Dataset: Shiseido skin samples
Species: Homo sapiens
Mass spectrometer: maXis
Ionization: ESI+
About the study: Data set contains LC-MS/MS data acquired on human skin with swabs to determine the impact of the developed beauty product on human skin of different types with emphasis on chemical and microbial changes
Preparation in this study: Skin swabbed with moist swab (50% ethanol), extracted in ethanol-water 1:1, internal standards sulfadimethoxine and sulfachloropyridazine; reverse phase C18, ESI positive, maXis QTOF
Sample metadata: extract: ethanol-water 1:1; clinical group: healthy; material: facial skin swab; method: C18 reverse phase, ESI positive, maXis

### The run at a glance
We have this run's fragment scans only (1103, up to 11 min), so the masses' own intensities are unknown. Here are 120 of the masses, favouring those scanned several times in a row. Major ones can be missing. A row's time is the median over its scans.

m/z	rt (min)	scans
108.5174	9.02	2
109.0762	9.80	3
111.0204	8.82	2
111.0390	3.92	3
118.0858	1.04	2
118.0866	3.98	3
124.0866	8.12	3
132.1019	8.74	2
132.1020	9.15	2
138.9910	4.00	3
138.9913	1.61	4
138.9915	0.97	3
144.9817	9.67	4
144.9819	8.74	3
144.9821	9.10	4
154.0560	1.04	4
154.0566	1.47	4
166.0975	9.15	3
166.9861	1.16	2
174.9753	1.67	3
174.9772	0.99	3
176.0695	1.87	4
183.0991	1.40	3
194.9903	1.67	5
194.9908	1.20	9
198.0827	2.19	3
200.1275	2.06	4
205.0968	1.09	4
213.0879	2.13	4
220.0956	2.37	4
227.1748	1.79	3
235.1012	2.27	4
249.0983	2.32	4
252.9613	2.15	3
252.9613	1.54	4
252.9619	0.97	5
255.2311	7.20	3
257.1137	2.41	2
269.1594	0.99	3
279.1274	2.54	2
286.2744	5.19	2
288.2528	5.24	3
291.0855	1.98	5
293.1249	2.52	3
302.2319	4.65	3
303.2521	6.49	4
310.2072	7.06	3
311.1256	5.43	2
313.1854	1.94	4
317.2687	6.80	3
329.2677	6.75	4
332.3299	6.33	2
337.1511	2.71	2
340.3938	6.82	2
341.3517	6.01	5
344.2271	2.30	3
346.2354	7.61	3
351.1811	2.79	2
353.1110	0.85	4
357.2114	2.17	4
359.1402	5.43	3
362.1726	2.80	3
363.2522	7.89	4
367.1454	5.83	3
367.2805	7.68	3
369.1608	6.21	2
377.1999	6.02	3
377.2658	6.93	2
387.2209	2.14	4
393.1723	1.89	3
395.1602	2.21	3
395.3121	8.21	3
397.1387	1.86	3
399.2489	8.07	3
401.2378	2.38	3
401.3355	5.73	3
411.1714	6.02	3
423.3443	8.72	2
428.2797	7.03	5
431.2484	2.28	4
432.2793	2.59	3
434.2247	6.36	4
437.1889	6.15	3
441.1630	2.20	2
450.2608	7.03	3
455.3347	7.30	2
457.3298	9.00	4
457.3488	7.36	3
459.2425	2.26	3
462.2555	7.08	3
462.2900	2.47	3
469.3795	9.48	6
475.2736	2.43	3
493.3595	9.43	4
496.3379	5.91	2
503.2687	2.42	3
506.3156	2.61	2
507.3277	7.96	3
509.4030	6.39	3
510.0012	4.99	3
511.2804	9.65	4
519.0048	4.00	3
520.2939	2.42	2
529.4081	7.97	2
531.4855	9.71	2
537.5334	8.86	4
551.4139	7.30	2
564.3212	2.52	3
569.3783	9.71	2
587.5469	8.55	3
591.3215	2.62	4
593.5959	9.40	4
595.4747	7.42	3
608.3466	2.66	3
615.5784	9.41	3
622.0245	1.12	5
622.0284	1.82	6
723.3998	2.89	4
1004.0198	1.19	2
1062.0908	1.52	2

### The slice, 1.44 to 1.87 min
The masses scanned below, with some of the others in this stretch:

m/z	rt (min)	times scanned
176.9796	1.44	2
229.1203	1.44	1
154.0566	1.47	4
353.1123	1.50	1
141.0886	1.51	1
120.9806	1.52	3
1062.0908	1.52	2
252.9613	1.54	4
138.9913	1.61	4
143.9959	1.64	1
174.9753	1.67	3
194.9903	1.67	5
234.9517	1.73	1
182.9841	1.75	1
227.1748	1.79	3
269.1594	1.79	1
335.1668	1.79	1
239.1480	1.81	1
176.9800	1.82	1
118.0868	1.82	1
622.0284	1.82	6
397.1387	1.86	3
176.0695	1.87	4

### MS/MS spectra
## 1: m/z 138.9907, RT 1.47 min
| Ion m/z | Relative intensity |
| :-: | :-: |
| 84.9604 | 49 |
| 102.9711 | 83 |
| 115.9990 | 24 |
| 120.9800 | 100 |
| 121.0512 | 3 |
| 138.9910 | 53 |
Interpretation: Reads as inorganic or metal-containing ion. Confidence 0.80.

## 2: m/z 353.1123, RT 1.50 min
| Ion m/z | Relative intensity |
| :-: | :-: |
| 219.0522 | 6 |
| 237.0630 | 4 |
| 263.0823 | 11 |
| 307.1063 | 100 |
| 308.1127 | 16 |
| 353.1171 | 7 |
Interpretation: Tentative composition C19H17N2O5+. This scan alone may not settle the call. Confidence 0.73.
Annotated peaks: 263.0823 = C16H11N2O2+ loss of C3H6O3; 307.1063 = C18H15N2O3+ loss of CH2O2; 353.1171 = precursor

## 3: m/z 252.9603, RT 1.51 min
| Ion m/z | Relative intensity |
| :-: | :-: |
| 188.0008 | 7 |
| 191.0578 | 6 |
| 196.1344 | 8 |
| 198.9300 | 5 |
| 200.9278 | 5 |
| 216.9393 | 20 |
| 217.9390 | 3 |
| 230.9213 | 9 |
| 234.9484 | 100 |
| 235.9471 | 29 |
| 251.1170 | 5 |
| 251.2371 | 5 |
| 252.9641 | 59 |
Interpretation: Reads as inorganic or metal-containing ion. Confidence 0.80.

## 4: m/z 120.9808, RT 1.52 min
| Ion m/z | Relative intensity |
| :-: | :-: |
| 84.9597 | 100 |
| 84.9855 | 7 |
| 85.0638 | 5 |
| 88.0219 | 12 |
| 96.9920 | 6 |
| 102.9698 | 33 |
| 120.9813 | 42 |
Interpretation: Neutral losses: H2O to 102.9698, 2 H2O to 84.9597. No confident formula. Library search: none.

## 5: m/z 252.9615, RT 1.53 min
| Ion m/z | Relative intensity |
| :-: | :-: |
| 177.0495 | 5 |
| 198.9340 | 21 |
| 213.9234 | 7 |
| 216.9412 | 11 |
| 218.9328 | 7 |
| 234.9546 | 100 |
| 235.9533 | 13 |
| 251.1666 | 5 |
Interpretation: Reads as inorganic or metal-containing ion. Confidence 0.80.

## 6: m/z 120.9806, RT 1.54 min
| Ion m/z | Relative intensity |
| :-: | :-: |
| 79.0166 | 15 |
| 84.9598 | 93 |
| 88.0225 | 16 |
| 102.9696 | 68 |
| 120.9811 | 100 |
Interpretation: Neutral losses: H2O to 102.9696, 2 H2O to 84.9598. No confident formula. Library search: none.

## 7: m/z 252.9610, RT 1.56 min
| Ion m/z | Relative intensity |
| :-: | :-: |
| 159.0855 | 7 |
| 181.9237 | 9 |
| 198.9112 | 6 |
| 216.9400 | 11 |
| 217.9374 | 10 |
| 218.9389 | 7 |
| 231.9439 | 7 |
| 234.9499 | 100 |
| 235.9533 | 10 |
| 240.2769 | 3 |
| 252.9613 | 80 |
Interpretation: Reads as inorganic or metal-containing ion. Confidence 0.80.

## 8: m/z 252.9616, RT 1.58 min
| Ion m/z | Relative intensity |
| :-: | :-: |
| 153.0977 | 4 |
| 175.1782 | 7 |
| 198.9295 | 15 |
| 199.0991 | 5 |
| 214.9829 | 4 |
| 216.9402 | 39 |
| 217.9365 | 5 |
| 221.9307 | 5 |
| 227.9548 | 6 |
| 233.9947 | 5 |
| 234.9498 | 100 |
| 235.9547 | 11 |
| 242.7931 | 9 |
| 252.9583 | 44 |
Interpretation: Reads as inorganic or metal-containing ion. Confidence 0.80.

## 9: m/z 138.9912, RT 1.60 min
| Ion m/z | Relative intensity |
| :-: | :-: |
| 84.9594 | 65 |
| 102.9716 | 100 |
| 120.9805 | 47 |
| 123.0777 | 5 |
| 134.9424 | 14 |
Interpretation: Probably not a sample metabolite as such: calcium adduct ion, CaCH7O5+. Confidence 0.79.

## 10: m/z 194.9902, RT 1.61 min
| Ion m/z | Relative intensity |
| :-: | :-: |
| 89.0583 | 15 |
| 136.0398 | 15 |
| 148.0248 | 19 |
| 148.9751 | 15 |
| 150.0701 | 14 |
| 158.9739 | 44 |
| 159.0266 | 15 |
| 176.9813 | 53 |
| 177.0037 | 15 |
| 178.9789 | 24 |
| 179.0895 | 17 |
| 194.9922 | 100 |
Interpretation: Tentative composition C6H4NaO6+. This scan alone may not settle the call.

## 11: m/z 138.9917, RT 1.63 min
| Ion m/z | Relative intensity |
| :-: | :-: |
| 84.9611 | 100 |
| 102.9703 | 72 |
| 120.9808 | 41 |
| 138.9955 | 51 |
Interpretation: Probably not a sample metabolite as such: calcium adduct ion, CaCH7O5+. Confidence 0.79.

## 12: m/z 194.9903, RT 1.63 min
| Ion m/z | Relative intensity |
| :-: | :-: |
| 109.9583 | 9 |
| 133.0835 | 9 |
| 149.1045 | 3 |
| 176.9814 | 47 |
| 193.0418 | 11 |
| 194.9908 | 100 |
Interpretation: Tentative composition C6H4NaO6+. Confidence 0.54.
Chance of each structure for C6H4O6 [M+Na]+: Tetrahydroxyquinone, O=C1C(O)=C(O)C(=O)C(O)=C1O, p=0.28; not listed, p=0.72

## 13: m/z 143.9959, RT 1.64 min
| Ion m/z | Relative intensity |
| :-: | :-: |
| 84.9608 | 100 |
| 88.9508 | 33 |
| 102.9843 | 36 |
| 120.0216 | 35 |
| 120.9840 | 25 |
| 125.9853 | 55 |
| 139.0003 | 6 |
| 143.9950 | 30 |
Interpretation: Reads as inorganic or metal-containing ion. This scan alone may not settle the call. Confidence 0.61.

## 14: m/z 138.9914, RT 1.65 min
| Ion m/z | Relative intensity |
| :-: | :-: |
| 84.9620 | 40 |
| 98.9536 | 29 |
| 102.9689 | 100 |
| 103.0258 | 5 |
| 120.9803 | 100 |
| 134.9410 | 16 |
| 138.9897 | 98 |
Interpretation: Probably not a sample metabolite as such: calcium adduct ion, CaCH7O5+. Confidence 0.79.

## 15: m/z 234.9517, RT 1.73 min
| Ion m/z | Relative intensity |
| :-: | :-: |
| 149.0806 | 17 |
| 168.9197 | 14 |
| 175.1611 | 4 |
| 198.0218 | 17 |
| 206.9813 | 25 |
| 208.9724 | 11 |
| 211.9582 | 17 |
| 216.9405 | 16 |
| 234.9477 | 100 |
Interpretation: Reads as inorganic or metal-containing ion. This scan alone may not settle the call. Confidence 0.78.

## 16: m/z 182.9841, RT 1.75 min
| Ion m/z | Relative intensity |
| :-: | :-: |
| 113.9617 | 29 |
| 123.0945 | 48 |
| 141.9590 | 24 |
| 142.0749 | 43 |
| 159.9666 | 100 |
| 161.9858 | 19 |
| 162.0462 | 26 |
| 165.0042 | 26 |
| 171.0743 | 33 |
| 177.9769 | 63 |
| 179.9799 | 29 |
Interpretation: Reads as inorganic or metal-containing ion. This scan alone may not settle the call. Confidence 0.78.

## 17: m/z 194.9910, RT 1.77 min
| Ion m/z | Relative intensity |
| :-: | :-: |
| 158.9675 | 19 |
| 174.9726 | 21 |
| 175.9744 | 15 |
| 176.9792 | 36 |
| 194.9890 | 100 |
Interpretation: Composition C6H4NaO6+; not identified further. This scan alone may not settle the call. Confidence 0.97.
Chance of each structure for C6H4O6 [M+Na]+: Tetrahydroxyquinone, O=C1C(O)=C(O)C(=O)C(O)=C1O, p=0.13; 3,5-dihydroxy-4-oxo-4H-pyran-2-carboxylic acid, O=C(O)c1occ(O)c(=O)c1O, p=0.08; not listed, p=0.79

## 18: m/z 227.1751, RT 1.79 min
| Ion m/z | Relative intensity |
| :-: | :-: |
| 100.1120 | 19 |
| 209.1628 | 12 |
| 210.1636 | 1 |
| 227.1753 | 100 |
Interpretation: C12H23N2O2+; most likely C12H22N2O2 as [M+H]+. No structure assigned. Confidence 0.77.
Annotated peaks: 100.1120 = C6H14N+ loss of C6H9NO2; 209.1628 = C12H21N2O+ loss of H2O; 227.1753 = precursor

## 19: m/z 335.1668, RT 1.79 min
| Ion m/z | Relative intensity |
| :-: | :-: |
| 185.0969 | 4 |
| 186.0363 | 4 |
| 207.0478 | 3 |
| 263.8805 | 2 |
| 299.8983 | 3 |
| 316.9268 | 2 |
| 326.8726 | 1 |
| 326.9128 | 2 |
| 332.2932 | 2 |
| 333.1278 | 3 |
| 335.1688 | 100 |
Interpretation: Tentative composition C13H28NaO8+. Another ion of the same compound would help confirm this.

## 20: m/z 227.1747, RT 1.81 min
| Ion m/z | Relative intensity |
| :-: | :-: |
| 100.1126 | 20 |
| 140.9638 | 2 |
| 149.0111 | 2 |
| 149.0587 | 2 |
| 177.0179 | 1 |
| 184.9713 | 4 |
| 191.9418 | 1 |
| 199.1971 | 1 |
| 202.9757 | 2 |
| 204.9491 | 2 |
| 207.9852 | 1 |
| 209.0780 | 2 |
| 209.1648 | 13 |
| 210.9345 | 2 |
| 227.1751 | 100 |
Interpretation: C12H23N2O2+; most likely C12H22N2O2 as [M+H]+. No structure assigned. This scan alone may not settle the call. Confidence 0.81.
Chance of each structure for C12H22N2O2 [M+H]+: 1,8-diazacyclotetradecane-2,7-dione, O=C1CCCCC(=O)NCCCCCCN1, p=0.39; not listed, p=0.61
Annotated peaks: 100.1126 = C6H14N+ loss of C6H9NO2; 209.1648 = C12H21N2O+ loss of H2O; 227.1751 = precursor

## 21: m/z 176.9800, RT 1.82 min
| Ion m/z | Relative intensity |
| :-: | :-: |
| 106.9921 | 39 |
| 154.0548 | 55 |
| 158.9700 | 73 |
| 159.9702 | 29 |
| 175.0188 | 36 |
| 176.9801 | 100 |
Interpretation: Tentative composition C6H2NaO5+. Another ion of the same compound would help confirm this.

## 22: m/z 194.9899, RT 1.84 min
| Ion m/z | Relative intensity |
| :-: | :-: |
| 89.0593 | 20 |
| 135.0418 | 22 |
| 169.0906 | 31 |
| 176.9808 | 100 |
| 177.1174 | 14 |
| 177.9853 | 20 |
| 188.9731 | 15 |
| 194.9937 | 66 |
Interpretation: Neutral losses: H2O to 176.9808. No confident formula. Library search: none.

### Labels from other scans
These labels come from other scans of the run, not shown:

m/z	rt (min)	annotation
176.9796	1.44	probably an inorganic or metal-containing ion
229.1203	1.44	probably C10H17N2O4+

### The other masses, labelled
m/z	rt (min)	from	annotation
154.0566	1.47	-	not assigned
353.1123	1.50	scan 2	tentatively C19H17N2O5+
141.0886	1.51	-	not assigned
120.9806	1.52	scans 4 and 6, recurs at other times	not assigned (perhaps background, or a peak's tail)
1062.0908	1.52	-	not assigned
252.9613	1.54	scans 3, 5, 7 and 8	probably an inorganic or metal-containing ion
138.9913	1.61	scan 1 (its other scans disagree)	probably an inorganic or metal-containing ion
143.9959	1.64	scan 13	probably an inorganic or metal-containing ion
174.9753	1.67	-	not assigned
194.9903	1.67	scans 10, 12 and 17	tentatively C6H4NaO6+
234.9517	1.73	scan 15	probably an inorganic or metal-containing ion
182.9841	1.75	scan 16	probably an inorganic or metal-containing ion
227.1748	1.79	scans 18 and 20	probably C12H22N2O2 [M+H]+
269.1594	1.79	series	probably a PEG-type polymer or detergent, one of a series 44.026 Da apart in neutral mass
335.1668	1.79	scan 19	tentatively C13H28NaO8+
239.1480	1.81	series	probably a PEG-type polymer or detergent, one of a series 44.026 Da apart in neutral mass
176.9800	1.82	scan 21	tentatively C6H2NaO5+
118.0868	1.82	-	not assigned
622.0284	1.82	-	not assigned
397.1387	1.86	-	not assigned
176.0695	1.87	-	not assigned